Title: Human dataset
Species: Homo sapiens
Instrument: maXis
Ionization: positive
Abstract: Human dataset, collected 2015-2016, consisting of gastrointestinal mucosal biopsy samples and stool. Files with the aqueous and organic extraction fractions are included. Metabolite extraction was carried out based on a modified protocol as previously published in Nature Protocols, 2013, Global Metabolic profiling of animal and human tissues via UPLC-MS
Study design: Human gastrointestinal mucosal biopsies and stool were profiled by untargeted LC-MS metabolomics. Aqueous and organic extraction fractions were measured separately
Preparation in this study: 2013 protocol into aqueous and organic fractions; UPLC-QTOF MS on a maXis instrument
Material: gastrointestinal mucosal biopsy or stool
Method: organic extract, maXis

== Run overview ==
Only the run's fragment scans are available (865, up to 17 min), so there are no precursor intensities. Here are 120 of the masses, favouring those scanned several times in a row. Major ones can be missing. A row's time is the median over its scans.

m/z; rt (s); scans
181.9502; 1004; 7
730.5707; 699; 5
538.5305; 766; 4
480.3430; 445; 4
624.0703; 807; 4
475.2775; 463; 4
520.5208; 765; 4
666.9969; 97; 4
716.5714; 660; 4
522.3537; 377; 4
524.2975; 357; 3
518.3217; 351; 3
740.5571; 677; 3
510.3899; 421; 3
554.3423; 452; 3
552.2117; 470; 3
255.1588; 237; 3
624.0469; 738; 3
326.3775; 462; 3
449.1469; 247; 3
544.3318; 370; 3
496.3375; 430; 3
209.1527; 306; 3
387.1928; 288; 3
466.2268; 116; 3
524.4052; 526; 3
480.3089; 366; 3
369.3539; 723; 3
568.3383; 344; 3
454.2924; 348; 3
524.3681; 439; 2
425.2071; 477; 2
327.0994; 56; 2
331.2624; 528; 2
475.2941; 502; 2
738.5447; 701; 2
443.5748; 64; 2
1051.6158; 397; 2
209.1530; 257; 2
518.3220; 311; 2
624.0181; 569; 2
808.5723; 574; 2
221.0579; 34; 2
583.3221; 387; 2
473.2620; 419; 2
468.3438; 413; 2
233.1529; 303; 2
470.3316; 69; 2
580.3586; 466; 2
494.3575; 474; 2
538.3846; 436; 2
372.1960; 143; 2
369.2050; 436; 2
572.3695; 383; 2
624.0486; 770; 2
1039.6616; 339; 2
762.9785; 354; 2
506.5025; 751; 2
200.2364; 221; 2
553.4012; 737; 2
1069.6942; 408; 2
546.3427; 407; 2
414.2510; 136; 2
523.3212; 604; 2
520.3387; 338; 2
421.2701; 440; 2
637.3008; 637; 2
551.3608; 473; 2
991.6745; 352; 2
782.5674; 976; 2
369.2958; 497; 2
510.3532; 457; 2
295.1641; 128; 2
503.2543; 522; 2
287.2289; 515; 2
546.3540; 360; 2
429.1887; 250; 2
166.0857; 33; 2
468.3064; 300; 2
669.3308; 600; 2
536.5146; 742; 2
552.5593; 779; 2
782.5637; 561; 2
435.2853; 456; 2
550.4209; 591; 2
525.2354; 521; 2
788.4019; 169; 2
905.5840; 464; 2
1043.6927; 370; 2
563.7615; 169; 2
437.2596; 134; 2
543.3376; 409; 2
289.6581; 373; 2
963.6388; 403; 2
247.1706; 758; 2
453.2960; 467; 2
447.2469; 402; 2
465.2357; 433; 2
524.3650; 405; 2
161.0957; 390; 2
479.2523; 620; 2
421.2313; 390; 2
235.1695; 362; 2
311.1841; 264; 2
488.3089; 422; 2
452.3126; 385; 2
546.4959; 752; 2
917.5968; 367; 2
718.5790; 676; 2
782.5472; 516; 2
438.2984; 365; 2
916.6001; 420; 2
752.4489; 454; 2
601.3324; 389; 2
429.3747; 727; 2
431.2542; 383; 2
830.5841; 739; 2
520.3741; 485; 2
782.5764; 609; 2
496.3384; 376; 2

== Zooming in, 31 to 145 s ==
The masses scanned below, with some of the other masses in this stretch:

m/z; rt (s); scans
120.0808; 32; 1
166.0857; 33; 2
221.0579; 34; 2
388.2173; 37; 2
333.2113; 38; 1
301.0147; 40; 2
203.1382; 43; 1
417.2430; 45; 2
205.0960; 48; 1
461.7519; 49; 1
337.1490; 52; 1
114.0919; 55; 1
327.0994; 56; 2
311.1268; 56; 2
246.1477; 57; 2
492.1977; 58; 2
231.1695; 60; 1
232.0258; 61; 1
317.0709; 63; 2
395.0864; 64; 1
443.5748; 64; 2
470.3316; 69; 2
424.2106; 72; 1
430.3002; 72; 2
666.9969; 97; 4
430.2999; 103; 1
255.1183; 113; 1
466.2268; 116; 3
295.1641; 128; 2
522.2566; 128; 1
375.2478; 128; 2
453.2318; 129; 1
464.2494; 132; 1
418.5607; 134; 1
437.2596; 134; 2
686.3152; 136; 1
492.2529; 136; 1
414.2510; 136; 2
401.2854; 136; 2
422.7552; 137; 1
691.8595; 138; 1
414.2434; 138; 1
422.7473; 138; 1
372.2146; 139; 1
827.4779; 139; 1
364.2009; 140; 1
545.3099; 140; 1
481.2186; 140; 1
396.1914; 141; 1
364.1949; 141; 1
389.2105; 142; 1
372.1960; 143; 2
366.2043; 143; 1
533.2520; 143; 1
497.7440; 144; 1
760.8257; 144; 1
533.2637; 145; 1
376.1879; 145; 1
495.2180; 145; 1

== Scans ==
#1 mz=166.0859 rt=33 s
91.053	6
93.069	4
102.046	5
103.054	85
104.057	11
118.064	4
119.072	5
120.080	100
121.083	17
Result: Tentatively Phenylalanine, NC(Cc1ccccc1)C(=O)O (C9H11NO2, [M+H]+). Estimated probability 0.66.
Fragment ions:
- m/z 91.053 C7H7+
- m/z 93.069 C7H9+
- m/z 103.054 C8H7+
- m/z 118.064 C8H8N+
- m/z 120.080 C8H10N+
Candidates for C9H11NO2 [M+H]+, with the chance of each:
- 0.66 Phenylalanine, NC(Cc1ccccc1)C(=O)O
- 0.34 something else

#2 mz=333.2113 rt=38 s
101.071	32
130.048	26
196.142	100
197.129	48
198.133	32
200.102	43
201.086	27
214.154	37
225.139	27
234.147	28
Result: Small ions: 101.071 C4H9N2O+.

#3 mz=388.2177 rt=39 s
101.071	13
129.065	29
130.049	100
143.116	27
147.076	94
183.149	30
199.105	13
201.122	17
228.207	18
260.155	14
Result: Tentative composition C16H30N5O6+. Estimated probability 0.59.
Fragment ions:
- m/z 101.071 C4H9N2O+
- m/z 129.065 C5H9N2O2+
- m/z 130.049 C5H8NO3+
- m/z 147.076 C5H11N2O3+
- m/z 183.149 C10H19N2O+
- m/z 199.105 C7H13N5O2+•
- m/z 201.122 C9H17N2O3+
- m/z 228.207 C12H26N3O+
Candidates for C16H29N5O6 [M+H]+, with the chance of each:
- 0.23 Gln-Leu-Gln, CC(C)CC(NC(=O)C(N)CCC(N)=O)C(=O)NC(CCC(N)=O)C(=O)O
- 0.10 Gln-Ile-Gln, CCC(C)C(NC(=O)C(N)CCC(N)=O)C(=O)NC(CCC(N)=O)C(=O)O
- 0.67 something else

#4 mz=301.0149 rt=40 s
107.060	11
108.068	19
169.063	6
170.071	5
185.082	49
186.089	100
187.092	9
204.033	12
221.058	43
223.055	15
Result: Formula candidates: C10H10ClN4O3S+ 0.13. Losses from the precursor: SO3 to 221.058.

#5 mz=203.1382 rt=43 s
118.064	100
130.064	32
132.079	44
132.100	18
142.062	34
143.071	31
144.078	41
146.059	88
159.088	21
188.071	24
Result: Tentative composition C9H19N2O3+. The call may need more than this one scan. Much of the strong signal is not assigned to this ion.

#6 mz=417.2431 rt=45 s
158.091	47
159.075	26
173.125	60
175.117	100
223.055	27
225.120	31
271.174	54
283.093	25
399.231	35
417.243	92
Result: Ion C17H33N6O6+, likely [M+H]+ of C17H32N6O6; structure open. Estimated probability 0.88. Class: Polypeptides. This scan alone may not settle the call.
Fragment ions:
- m/z 158.091 C6H12N3O2+
- m/z 175.117 C6H15N4O2+
- m/z 223.055 C7H7N6O3+
- m/z 271.174 C12H23N4O3+
- m/z 417.243 precursor

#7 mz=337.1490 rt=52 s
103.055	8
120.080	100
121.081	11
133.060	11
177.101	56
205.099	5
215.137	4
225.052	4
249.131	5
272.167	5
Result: Tentative composition C15H21N4O5+. Estimated probability 0.59.
Fragment ions:
- m/z 103.055 C8H7+
- m/z 120.080 C8H10N+
- m/z 133.060 C4H9N2O3+
- m/z 177.101 C10H13N2O+
Candidates for C15H20N4O5 [M+H]+, with the chance of each:
- 0.10 NCC(=O)NC(Cc1ccccc1)C(=O)NCC(=O)NCC(=O)O
- 0.05 Phe-Gly-Asn, NC(=O)CC(NC(=O)CNC(=O)C(N)Cc1ccccc1)C(=O)O
- 0.05 NC(Cc1ccccc1)C(=O)NCC(=O)NCC(=O)NCC(=O)O (in silico)
- 0.05 Gly-Phe-Asn, NCC(=O)NC(Cc1ccccc1)C(=O)NC(CC(N)=O)C(=O)O
- 0.75 something else

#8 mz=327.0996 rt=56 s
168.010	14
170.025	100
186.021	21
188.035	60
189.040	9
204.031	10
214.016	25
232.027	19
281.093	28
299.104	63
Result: Formula candidates: C14H19N2O5S+ 0.65. The first would be C14H18N2O5S as [M+H]+. Assuming C14H19N2O5S+: assigned ions: 299.104 C13H19N2O4S+, 281.093 C13H17N2O3S+, 232.027 C8H10NO5S+, 214.016 C8H8NO4S+, 204.031 C7H10NO4S+, 186.021 C7H8NO3S+, 170.025 C7H8NO2S+, 168.010 C7H6NO2S+. Losses from the precursor: CO to 299.104, CH2O2 to 281.093.

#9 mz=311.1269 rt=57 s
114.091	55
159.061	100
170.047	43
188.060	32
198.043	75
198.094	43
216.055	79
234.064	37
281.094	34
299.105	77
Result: Small ions: 114.091 C6H12NO+.

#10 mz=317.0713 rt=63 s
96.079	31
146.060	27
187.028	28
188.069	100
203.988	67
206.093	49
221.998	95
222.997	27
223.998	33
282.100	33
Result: No confident match or formula.

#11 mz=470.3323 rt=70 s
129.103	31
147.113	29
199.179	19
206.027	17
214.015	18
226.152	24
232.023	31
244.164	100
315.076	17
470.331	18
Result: Tentative composition C23H44N5O5+. Estimated probability 0.52.
Fragment ions:
- m/z 129.103 C6H13N2O+
- m/z 147.113 C6H15N2O2+
- m/z 199.179 C11H23N2O+
- m/z 232.023 C11H6NO5+
- m/z 244.164 C11H22N3O3+
- m/z 470.331 precursor

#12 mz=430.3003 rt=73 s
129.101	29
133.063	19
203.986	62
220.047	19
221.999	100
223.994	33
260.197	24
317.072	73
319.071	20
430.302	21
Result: Unknown.

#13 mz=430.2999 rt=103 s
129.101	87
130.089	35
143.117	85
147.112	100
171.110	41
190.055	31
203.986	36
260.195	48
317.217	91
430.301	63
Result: Small ions: 147.112 C6H15N2O2+.

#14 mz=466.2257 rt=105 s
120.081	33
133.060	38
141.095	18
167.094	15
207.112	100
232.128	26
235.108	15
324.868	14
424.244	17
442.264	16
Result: Small ions: 120.081 C8H10N+.

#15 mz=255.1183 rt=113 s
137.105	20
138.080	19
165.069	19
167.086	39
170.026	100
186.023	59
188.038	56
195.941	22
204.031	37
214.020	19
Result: No confident match or formula.

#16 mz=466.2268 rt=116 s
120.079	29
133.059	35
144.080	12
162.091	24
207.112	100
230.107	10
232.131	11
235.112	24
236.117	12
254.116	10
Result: Small ions: 144.080 C10H10N+.

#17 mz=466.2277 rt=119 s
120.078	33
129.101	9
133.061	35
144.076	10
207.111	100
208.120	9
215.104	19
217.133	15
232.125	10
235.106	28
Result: Not annotated.

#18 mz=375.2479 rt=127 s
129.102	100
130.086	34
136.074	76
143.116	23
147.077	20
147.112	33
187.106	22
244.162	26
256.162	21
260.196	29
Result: Small ions: 147.112 C6H15N2O2+, 130.086 C6H12NO2+.

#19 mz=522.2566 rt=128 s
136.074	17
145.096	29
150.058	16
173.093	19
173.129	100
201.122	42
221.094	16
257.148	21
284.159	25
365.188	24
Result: Small ions: 145.096 C6H13N2O2+.

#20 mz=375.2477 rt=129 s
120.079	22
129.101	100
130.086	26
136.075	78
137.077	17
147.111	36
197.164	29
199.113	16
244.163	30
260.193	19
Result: Small ions: 147.111 C6H15N2O2+.

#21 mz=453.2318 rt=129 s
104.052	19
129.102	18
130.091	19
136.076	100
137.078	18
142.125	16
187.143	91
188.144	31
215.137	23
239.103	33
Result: Small ions: 136.076 C8H10NO+.

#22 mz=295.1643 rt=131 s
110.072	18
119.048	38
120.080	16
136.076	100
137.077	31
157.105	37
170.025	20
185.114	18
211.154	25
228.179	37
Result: Ion C15H23N2O4+, likely [M+H]+ of C15H22N2O4; structure open.

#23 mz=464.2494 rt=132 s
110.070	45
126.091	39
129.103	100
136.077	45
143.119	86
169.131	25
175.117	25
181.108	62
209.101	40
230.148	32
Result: Small ions: 126.091 C7H12NO+, 110.070 C5H8N3+.

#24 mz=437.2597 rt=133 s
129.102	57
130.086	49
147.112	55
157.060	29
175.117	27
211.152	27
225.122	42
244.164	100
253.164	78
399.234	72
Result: Small ions: 157.060 C6H9N2O3+, 147.112 C6H15N2O2+, 130.086 C6H12NO2+, 129.102 C6H13N2O+.

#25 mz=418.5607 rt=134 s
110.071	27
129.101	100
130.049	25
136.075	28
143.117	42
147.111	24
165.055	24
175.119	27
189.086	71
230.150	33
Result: Small ions: 130.049 C5H8NO3+.

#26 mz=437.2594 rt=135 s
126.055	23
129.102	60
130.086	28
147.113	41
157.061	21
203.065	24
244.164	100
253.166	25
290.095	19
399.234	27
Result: Small ions: 126.055 C6H8NO2+.

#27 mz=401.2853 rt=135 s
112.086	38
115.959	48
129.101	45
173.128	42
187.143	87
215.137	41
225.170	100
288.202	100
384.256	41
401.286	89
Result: Tentative composition C18H37N6O4+. Estimated probability 0.60.
Fragment ions:
- m/z 112.086 C5H10N3+
- m/z 129.101 C6H13N2O+
- m/z 173.128 C8H17N2O2+
- m/z 187.143 C9H19N2O2+
- m/z 225.170 C11H21N4O+
- m/z 288.202 C12H26N5O3+
- m/z 401.286 precursor
Candidates for C18H36N6O4 [M+H]+, with the chance of each:
- 0.07 Leu-Arg-Ile, CCC(C)C(NC(=O)C(CCCN=C(N)N)NC(=O)C(N)CC(C)C)C(=O)O
- 0.07 Ile-Arg-Ile, CCC(C)C(N)C(=O)NC(CCCN=C(N)N)C(=O)NC(C(=O)O)C(C)CC
- 0.05 Leu-Arg-Leu, CC(C)CC(N)C(=O)NC(CCCN=C(N)N)C(=O)NC(CC(C)C)C(=O)O
- 0.04 Ile-Arg-Leu, CCC(C)C(N)C(=O)NC(CCCN=C(N)N)C(=O)NC(CC(C)C)C(=O)O
- 0.04 Arg-Ile-Ile, CCC(C)C(NC(=O)C(NC(=O)C(N)CCCN=C(N)N)C(C)CC)C(=O)O
- 0.73 something else

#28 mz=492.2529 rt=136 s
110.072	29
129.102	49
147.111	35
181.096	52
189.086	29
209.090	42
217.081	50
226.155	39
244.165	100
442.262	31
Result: No annotation.

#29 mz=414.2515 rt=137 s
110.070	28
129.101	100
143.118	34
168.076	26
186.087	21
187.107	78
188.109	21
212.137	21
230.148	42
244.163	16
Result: Small ions: 143.118 C7H15N2O+.

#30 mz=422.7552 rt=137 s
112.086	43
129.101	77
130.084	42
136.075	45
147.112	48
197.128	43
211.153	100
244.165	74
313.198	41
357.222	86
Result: Small ions: 147.112 C6H15N2O2+, 112.086 C5H10N3+.

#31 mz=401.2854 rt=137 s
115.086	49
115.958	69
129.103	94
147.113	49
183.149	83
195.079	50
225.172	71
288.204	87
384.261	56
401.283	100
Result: Tentative composition C18H37N6O4+. Estimated probability 0.56.
Fragment ions:
- m/z 115.086 C5H11N2O+
- m/z 129.103 C6H13N2O+
- m/z 147.113 C6H15N2O2+
- m/z 183.149 C10H19N2O+
- m/z 195.079 C14H11O+
- m/z 384.261 C18H34N5O4+
- m/z 401.283 precursor
Candidates for C18H36N6O4 [M+H]+, with the chance of each:
- 0.10 Leu-Arg-Ile, CCC(C)C(NC(=O)C(CCCN=C(N)N)NC(=O)C(N)CC(C)C)C(=O)O
- 0.07 Ile-Arg-Ile, CCC(C)C(N)C(=O)NC(CCCN=C(N)N)C(=O)NC(C(=O)O)C(C)CC
- 0.06 Arg-Ile-Ile, CCC(C)C(NC(=O)C(NC(=O)C(N)CCCN=C(N)N)C(C)CC)C(=O)O
- 0.05 Arg-Leu-Ile, CCC(C)C(NC(=O)C(CC(C)C)NC(=O)C(N)CCCN=C(N)N)C(=O)O
- 0.05 Arg-Ile-Leu, CCC(C)C(NC(=O)C(N)CCCN=C(N)N)C(=O)NC(CC(C)C)C(=O)O
- 0.67 something else

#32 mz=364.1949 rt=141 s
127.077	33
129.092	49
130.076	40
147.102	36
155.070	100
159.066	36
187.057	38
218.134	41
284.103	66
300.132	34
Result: Small ions: 155.070 C8H11O3+, 147.102 C7H15O3+.

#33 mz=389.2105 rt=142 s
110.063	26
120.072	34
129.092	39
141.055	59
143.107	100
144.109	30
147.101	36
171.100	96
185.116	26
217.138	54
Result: Small ions: 143.107 C8H15O2+.

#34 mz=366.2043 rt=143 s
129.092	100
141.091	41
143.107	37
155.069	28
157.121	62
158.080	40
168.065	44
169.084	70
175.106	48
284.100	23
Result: Small ions: 141.091 C8H13O2+.

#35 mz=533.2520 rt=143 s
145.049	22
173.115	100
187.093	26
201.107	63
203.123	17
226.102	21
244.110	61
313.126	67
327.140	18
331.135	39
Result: Not annotated.

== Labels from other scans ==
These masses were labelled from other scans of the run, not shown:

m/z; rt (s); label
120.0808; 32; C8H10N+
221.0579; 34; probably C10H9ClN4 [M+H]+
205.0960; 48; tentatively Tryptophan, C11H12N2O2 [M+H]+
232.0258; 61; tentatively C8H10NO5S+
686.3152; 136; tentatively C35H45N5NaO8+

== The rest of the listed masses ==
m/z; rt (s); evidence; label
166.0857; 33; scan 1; tentatively Phenylalanine, C9H11NO2 [M+H]+
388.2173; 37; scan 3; tentatively C16H30N5O6+
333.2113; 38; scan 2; unlabelled
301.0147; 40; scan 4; unlabelled
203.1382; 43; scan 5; tentatively C9H19N2O3+ (the spectrum may be mixed)
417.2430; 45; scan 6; probably C17H32N6O6 [M+H]+
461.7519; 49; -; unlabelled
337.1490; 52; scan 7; tentatively C15H21N4O5+
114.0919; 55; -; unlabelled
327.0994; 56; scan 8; unlabelled
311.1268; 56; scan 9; unlabelled
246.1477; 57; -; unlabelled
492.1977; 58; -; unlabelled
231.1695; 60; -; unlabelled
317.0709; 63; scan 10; unlabelled
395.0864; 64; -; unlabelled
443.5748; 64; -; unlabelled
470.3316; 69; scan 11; tentatively C23H44N5O5+
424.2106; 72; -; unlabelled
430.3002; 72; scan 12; unlabelled
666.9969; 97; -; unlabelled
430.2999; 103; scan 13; unlabelled
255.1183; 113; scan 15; unlabelled
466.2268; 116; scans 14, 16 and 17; unlabelled
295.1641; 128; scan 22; probably C15H22N2O4 [M+H]+
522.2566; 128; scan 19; unlabelled
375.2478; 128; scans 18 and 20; unlabelled
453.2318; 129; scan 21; unlabelled
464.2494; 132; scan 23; unlabelled
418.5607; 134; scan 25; unlabelled
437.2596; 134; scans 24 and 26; unlabelled
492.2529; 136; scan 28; unlabelled
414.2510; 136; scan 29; unlabelled
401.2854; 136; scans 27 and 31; tentatively C18H37N6O4+
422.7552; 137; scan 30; unlabelled
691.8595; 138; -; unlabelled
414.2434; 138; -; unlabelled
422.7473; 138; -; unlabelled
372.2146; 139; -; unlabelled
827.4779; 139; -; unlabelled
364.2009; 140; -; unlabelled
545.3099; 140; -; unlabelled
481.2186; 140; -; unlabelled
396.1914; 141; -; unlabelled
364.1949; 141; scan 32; unlabelled
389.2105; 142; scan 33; unlabelled
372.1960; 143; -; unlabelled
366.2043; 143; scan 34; unlabelled
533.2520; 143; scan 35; unlabelled
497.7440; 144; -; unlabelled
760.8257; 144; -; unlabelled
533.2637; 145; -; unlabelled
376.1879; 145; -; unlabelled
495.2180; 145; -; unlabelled